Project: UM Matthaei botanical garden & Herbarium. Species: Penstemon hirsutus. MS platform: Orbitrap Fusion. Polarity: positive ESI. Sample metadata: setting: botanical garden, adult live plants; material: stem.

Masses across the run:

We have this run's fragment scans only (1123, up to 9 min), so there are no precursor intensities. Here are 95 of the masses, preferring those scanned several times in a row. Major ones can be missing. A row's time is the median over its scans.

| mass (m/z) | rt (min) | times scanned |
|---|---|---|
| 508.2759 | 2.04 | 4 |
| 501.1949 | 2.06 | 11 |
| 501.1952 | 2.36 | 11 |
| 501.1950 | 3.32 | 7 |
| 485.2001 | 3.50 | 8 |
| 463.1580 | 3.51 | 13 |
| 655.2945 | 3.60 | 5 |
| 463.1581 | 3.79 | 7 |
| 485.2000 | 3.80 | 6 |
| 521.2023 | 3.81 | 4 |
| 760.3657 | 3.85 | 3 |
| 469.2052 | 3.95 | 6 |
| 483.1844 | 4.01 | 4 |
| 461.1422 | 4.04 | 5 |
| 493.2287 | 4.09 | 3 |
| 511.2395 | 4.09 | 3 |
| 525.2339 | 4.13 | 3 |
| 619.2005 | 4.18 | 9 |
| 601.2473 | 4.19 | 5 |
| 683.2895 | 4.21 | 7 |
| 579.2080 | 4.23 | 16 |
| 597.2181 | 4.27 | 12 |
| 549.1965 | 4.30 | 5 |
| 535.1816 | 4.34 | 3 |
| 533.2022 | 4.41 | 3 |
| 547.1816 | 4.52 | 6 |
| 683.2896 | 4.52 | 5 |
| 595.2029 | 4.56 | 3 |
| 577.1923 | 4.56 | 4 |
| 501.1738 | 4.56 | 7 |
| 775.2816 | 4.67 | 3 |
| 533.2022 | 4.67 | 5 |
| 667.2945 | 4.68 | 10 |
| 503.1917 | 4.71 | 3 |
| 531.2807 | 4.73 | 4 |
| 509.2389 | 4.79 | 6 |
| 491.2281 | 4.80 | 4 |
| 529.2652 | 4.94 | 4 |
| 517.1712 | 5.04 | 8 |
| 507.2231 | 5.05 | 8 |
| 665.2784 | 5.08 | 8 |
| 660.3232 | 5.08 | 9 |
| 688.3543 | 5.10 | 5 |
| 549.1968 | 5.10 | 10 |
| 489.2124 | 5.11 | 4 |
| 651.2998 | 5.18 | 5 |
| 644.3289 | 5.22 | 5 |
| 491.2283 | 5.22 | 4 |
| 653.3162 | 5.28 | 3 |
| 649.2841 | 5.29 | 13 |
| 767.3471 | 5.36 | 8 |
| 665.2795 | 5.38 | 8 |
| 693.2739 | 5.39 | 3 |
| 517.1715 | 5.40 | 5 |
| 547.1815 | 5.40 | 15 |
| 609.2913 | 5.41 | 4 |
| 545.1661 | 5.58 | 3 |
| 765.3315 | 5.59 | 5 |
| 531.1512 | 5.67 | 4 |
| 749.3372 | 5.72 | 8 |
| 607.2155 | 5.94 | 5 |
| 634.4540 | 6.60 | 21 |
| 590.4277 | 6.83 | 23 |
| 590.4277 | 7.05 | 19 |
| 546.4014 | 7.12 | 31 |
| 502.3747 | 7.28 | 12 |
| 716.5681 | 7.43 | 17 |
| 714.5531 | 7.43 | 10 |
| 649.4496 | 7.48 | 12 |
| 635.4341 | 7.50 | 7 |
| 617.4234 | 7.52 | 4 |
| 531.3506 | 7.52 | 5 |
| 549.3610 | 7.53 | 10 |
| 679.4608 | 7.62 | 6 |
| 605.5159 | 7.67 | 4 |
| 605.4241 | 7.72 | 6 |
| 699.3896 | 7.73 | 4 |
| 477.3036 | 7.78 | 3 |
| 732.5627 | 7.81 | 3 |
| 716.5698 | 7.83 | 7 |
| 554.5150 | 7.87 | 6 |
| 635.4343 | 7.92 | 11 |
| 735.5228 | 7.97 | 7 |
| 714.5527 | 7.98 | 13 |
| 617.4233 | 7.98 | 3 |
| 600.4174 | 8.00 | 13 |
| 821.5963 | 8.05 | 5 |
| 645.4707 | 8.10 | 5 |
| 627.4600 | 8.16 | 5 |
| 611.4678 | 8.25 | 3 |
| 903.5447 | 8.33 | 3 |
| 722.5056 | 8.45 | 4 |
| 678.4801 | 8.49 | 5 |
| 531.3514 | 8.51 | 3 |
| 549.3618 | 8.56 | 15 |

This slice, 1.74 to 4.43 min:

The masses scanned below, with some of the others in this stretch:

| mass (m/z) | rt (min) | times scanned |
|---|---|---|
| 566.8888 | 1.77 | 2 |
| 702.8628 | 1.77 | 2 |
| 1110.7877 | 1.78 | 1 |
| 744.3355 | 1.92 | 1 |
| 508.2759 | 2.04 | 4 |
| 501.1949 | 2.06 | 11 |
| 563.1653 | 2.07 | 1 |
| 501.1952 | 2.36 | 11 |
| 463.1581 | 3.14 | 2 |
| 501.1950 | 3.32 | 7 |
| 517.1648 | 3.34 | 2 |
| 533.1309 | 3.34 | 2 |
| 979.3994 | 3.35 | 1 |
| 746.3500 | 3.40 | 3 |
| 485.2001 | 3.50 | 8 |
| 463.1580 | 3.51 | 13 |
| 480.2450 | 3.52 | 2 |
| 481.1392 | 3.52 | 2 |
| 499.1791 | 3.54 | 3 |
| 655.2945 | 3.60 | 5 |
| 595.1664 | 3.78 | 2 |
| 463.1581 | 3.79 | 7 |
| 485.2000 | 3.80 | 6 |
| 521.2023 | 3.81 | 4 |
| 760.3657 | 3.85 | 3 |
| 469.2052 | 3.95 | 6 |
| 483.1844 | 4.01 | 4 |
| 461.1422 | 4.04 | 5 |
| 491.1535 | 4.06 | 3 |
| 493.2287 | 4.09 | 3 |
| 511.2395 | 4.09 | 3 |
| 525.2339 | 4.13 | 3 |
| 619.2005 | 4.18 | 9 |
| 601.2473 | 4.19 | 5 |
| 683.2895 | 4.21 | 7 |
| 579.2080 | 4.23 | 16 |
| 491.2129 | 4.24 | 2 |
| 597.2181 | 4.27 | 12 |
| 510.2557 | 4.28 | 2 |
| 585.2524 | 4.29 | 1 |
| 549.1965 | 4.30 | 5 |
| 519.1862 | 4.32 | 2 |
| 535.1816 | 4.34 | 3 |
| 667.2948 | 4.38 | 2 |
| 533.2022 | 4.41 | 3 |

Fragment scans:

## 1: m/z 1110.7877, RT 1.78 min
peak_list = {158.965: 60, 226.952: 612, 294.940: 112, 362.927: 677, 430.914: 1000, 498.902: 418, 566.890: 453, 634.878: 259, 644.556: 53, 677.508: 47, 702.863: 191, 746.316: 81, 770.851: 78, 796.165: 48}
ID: Likely salt cluster ion.

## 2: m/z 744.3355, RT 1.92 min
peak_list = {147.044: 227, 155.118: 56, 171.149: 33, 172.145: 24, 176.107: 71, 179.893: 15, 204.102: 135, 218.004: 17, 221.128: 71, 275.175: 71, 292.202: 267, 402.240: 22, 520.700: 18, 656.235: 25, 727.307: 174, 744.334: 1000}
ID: Formula candidates: C37H50N3O13+ 0.18. Small ions: 155.118 C8H15N2O+.

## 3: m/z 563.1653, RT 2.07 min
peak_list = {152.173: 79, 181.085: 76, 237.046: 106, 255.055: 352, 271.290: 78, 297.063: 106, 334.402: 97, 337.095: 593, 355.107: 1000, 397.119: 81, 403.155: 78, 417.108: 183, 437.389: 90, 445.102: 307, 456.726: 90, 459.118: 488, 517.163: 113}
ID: Formula candidates: C29H27N2O10+ 0.46. Losses from the precursor: C6H10O4 to 417.108.

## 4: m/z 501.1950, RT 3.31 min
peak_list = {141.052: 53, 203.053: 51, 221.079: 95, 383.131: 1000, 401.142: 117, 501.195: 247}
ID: Tentatively Kanokoside B, CC(C)CC(=O)OC1OC=C(COC2OC(CO)C(O)C(O)C2O)C2CC(O)C(O)(CO)C12 or a related isomer (C21H34O12, [M+Na]+). Class: Prenol lipids.
Annotated peaks: m/z 141.052 C5H10NaO3+ | m/z 203.053 C6H12NaO6+ | m/z 221.079 C10H14NaO4+ | m/z 383.131 C16H24NaO9+ | m/z 401.142 C16H26NaO10+ | m/z 501.195 C21H34NaO12+ precursor

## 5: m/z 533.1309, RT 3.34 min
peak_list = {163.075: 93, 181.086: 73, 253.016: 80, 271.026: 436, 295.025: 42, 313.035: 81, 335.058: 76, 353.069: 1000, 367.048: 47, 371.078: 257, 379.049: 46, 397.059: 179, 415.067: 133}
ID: Losses from the precursor: C6H10O5 to 371.078, C6H12O6 to 353.069.

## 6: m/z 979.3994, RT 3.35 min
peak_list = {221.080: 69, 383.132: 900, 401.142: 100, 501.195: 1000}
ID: Elutes with scan 4, and together they fit one molecule, C21H34O12, as [M+Na]+ there and [2M+Na]+ here. Tentatively Kanokoside B, CC(C)CC(=O)OC1OC=C(COC2OC(CO)C(O)C(O)C2O)C2CC(O)C(O)(CO)C12 or a related isomer (C21H34O12, [2M+Na]+). Class: Prenol lipids. This ion alone may not settle the call.
Annotated peaks: m/z 221.080 C10H14NaO4+ | m/z 383.132 C16H24NaO9+ | m/z 401.142 C16H26NaO10+

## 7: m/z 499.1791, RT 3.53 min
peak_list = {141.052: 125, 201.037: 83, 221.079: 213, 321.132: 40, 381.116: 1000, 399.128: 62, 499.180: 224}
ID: Ion C21H32NaO12+, likely [M+Na]+ of C21H32O12; structure open. Class: Prenol lipids.
Annotated peaks: m/z 141.052 C5H10NaO3+ | m/z 201.037 C6H10NaO6+ | m/z 221.079 C10H14NaO4+ | m/z 321.132 C15H22NaO6+ | m/z 381.116 C16H22NaO9+ | m/z 499.180 C21H32NaO12+ precursor

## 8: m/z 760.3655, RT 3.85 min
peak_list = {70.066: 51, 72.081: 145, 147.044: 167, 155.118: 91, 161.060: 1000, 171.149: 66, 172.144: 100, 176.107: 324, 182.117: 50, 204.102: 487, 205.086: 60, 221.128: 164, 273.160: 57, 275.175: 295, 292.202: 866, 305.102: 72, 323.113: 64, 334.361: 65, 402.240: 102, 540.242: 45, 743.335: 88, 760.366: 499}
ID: Small ions: 172.144 C8H18N3O+, 171.149 C9H19N2O+, 155.118 C8H15N2O+, 72.081 C4H10N+, 70.066 C4H8N+.

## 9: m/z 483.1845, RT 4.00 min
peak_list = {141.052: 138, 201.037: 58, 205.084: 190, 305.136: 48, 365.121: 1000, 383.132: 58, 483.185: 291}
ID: Ion C21H32NaO11+, likely [M+Na]+ of C21H32O11; structure open. Class: Prenol lipids.
Annotated peaks: m/z 141.052 C5H10NaO3+ | m/z 201.037 C6H10NaO6+ | m/z 205.084 C10H14NaO3+ | m/z 305.136 C15H22NaO5+ | m/z 365.121 C16H22NaO8+ | m/z 383.132 C16H24NaO9+ | m/z 483.185 C21H32NaO11+ precursor

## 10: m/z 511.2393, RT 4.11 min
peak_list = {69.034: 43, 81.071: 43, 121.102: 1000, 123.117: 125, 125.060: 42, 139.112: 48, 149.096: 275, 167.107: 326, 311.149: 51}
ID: Ion C22H39O13+, likely [M+H]+ of C22H38O13; structure open.
Annotated peaks: m/z 69.034 C4H5O+ | m/z 81.071 C6H9+ | m/z 121.102 C9H13+ | m/z 123.117 C9H15+ | m/z 125.060 C7H9O2+ | m/z 139.112 C9H15O+ | m/z 149.096 C10H13O+ | m/z 167.107 C10H15O2+

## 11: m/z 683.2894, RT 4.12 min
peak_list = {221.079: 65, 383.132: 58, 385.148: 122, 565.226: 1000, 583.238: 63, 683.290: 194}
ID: Formula candidates: C31H48NaO15+ 0.27.

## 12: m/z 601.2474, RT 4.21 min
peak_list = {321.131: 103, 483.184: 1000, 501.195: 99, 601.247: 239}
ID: Ion C26H42NaO14+, likely [M+Na]+ of C26H42O14; structure open. Class: Prenol lipids.
Annotated peaks: m/z 321.131 C15H22NaO6+ | m/z 601.247 C26H42NaO14+ precursor

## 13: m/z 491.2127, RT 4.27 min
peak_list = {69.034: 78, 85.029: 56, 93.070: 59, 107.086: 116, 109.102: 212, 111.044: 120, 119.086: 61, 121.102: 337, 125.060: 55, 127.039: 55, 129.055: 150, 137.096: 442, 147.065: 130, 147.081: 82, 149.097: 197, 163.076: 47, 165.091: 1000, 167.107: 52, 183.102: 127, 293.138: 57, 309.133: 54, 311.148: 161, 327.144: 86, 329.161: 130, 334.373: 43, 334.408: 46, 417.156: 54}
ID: Ion C22H35O12+, likely [M+H]+ of C22H34O12; structure open.
Annotated peaks: m/z 69.034 C4H5O+ | m/z 85.029 C4H5O2+ | m/z 93.070 C7H9+ | m/z 107.086 C8H11+ | m/z 109.102 C8H13+ | m/z 111.044 C6H7O2+ | m/z 119.086 C9H11+ | m/z 121.102 C9H13+ | m/z 125.060 C7H9O2+ | m/z 127.039 C6H7O3+ | m/z 129.055 C6H9O3+ | m/z 137.096 C9H13O+ | m/z 147.065 C6H11O4+ | m/z 147.081 C10H11O+ | m/z 149.097 C10H13O+ | m/z 163.076 C10H11O2+ | m/z 165.091 C10H13O2+ | m/z 167.107 C10H15O2+ | m/z 183.102 C10H15O3+ | m/z 293.138 C16H21O5+ | m/z 309.133 C16H21O6+ | m/z 311.148 C16H23O6+ | m/z 327.144 C16H23O7+ | m/z 329.161 C16H25O7+

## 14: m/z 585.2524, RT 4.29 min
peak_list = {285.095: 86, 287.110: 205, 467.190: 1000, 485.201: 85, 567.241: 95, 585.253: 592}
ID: Ion C26H42NaO13+, likely [M+Na]+ of C26H42O13; structure open. Class: Prenol lipids.
Annotated peaks: m/z 285.095 C11H18NaO7+ | m/z 287.110 C11H20NaO7+ | m/z 567.241 C26H40NaO12+ (loss of H2O) | m/z 585.253 C26H42NaO13+ precursor

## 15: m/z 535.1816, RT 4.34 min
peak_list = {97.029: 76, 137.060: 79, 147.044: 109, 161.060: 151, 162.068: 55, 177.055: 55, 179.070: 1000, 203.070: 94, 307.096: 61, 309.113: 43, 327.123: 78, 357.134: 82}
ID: Ion C26H31O12+, likely [M+H]+ of C26H30O12; structure open.
Annotated peaks: m/z 97.029 C5H5O2+ | m/z 137.060 C8H9O2+ | m/z 147.044 C9H7O2+ | m/z 161.060 C10H9O2+ | m/z 177.055 C10H9O3+ | m/z 179.070 C10H11O3+ | m/z 203.070 C12H11O3+ | m/z 307.096 C19H15O4+ | m/z 309.113 C19H17O4+ | m/z 327.123 C19H19O5+ | m/z 357.134 C20H21O6+

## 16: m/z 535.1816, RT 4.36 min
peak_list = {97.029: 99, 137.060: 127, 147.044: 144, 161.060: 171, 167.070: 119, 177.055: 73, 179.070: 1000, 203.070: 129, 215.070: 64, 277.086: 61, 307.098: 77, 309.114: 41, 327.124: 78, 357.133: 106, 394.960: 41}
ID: Ion C26H31O12+, likely [M+H]+ of C26H30O12; structure open.
Annotated peaks: m/z 97.029 C5H5O2+ | m/z 137.060 C8H9O2+ | m/z 147.044 C9H7O2+ | m/z 161.060 C10H9O2+ | m/z 167.070 C9H11O3+ | m/z 177.055 C10H9O3+ | m/z 179.070 C10H11O3+ | m/z 203.070 C12H11O3+ | m/z 215.070 C13H11O3+ | m/z 277.086 C18H13O3+ | m/z 307.098 C19H15O4+ | m/z 309.114 C19H17O4+ | m/z 327.124 C19H19O5+ | m/z 357.133 C20H21O6+

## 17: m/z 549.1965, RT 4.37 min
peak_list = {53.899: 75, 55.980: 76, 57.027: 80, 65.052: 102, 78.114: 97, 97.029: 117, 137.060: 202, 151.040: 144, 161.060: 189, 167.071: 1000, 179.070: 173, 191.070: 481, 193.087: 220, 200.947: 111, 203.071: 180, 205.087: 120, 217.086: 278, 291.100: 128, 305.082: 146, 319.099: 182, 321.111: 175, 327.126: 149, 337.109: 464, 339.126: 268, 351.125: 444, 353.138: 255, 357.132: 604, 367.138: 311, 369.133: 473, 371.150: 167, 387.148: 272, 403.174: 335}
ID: Ion C27H33O12+, likely [M+H]+ of C27H32O12; structure open. Class: 2-arylbenzofuran flavonoids.
Annotated peaks: m/z 97.029 C5H5O2+ | m/z 137.060 C8H9O2+ | m/z 151.040 C8H7O3+ | m/z 161.060 C10H9O2+ | m/z 167.071 C9H11O3+ | m/z 179.070 C10H11O3+ | m/z 191.070 C11H11O3+ | m/z 193.087 C11H13O3+ | m/z 203.071 C12H11O3+ | m/z 205.087 C12H13O3+ | m/z 217.086 C13H13O3+ | m/z 291.100 C19H15O3+ | m/z 337.109 C20H17O5+ | m/z 353.138 C21H21O5+ | m/z 357.132 C20H21O6+ | m/z 367.138 C18H23O8+ | m/z 369.133 C21H21O6+ | m/z 371.150 C21H23O6+ | m/z 403.174 C22H27O7+
Chance of each structure for C27H32O12 [M+H]+: COc1cc(C2Oc3c(OC)cc(C=CC=O)cc3C2COC2OC(CO)C(O)C(O)C2O)cc(OC)c1O: 0.14 | something else: 0.86

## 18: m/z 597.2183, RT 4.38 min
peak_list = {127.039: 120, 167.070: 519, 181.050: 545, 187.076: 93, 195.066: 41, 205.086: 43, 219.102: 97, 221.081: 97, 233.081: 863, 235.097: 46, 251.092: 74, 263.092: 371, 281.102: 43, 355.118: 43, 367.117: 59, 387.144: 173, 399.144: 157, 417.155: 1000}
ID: Tentatively COc1cc(C(=O)C2COC(c3cc(OC)c(OC4OC(CO)C(O)C(O)C4O)c(OC)c3)C2CO)cc(OC)c1O or a related isomer (C28H36O14, [M+H]+). Class: Lignan glycosides.
Annotated peaks: m/z 127.039 C6H7O3+ | m/z 167.070 C9H11O3+ | m/z 181.050 C9H9O4+ | m/z 187.076 C12H11O2+ | m/z 195.066 C10H11O4+ | m/z 205.086 C12H13O3+ | m/z 219.102 C13H15O3+ | m/z 221.081 C12H13O4+ | m/z 233.081 C13H13O4+ | m/z 235.097 C13H15O4+ | m/z 251.092 C13H15O5+ | m/z 263.092 C14H15O5+ | m/z 281.102 C14H17O6+ | m/z 355.118 C20H19O6+ | m/z 387.144 C21H23O7+ | m/z 399.144 C22H23O7+ | m/z 417.155 C22H25O8+

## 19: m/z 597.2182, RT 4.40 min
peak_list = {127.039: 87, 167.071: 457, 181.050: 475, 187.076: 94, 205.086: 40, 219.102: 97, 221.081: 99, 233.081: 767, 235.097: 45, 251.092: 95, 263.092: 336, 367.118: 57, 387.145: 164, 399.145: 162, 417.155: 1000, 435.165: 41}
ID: Tentatively COc1cc(C(=O)C2COC(c3cc(OC)c(OC4OC(CO)C(O)C(O)C4O)c(OC)c3)C2CO)cc(OC)c1O or a related isomer (C28H36O14, [M+H]+). Class: Lignan glycosides.
Annotated peaks: m/z 127.039 C6H7O3+ | m/z 167.071 C9H11O3+ | m/z 181.050 C9H9O4+ | m/z 187.076 C12H11O2+ | m/z 205.086 C12H13O3+ | m/z 219.102 C13H15O3+ | m/z 221.081 C12H13O4+ | m/z 233.081 C13H13O4+ | m/z 235.097 C13H15O4+ | m/z 251.092 C13H15O5+ | m/z 263.092 C14H15O5+ | m/z 387.145 C21H23O7+ | m/z 399.145 C22H23O7+ | m/z 417.155 C22H25O8+ | m/z 435.165 C22H27O9+

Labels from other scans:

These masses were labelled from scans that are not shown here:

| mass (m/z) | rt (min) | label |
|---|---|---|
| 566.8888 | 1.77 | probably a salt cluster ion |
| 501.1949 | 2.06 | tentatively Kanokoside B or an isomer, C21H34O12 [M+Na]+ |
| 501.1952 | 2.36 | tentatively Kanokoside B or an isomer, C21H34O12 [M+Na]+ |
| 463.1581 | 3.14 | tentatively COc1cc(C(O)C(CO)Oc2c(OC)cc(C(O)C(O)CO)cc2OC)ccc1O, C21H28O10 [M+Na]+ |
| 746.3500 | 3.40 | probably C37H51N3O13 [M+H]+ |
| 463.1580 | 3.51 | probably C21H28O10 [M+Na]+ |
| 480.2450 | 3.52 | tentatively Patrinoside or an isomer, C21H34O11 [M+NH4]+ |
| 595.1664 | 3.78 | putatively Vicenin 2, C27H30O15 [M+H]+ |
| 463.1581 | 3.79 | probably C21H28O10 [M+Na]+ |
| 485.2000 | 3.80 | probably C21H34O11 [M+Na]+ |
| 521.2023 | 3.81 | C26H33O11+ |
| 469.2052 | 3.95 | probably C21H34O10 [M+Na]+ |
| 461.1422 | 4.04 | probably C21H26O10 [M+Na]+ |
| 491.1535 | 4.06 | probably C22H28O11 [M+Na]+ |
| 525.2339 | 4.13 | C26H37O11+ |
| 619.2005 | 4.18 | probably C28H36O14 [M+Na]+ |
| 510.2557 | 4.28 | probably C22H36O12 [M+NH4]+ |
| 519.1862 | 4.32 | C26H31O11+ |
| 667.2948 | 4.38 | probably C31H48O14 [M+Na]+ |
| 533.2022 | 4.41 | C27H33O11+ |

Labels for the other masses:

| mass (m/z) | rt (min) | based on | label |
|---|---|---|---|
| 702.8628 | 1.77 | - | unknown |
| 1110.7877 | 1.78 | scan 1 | probably a salt cluster ion |
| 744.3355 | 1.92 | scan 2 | unknown |
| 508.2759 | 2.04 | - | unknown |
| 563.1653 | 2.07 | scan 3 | unknown |
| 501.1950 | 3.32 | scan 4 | tentatively Kanokoside B or an isomer, C21H34O12 [M+Na]+ |
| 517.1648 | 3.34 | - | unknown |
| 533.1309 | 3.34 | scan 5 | unknown |
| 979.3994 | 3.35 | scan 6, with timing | probably [2M+Na]+ of the molecule that gives 501.1950 (tentatively Kanokoside B or an isomer) |
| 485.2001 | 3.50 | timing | probably [M+Na]+ of the molecule that gives 480.2450 (tentatively Patrinoside or an isomer) |
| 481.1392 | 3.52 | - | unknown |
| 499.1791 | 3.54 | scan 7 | probably C21H32O12 [M+Na]+ |
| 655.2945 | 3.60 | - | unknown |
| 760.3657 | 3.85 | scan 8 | unknown |
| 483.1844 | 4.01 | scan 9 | probably C21H32O11 [M+Na]+ |
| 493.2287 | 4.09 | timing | probably [M+H-H2O]+ of the molecule that gives 511.2395 (C22H38O13) |
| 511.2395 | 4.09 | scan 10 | probably C22H38O13 [M+H]+ |
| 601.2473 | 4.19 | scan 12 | probably C26H42O14 [M+Na]+ |
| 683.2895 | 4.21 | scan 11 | unknown |
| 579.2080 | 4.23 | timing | probably [M+H-H2O]+ of the molecule that gives 597.2181 (C28H36O14) |
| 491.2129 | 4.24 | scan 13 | probably C22H34O12 [M+H]+ |
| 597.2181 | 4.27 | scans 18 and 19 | tentatively COc1cc(C(=O)C2COC(c3cc(OC)c(OC4OC(CO)C(O)C(O)C4O)c(OC)c3)C2CO)cc(OC)c1O or an isomer, C28H36O14 [M+H]+ |
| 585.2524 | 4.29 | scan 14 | probably C26H42O13 [M+Na]+ |
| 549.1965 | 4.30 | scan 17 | probably C27H32O12 [M+H]+ |
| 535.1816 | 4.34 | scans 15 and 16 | probably C26H30O12 [M+H]+ |

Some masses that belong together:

- At 3.32 min, 2 masses probably come from one molecule, tentatively Kanokoside B or an isomer (C21H34O12): 501.1950 [M+Na]+ and 979.3994 [2M+Na]+.
- At 3.52 min, 2 masses probably come from one molecule, tentatively Patrinoside or an isomer (C21H34O11): 480.2450 [M+NH4]+ and 485.2001 [M+Na]+.
- At 4.09 min, 2 masses probably come from one molecule, C22H38O13: 511.2395 [M+H]+ and 493.2287 [M+H-H2O]+.
- At 4.27 min, 2 masses probably come from one molecule, tentatively COc1cc(C(=O)C2COC(c3cc(OC)c(OC4OC(CO)C(O)C(O)C4O)c(OC)c3)C2CO)cc(OC)c1O or an isomer (C28H36O14): 597.2181 [M+H]+ and 579.2080 [M+H-H2O]+.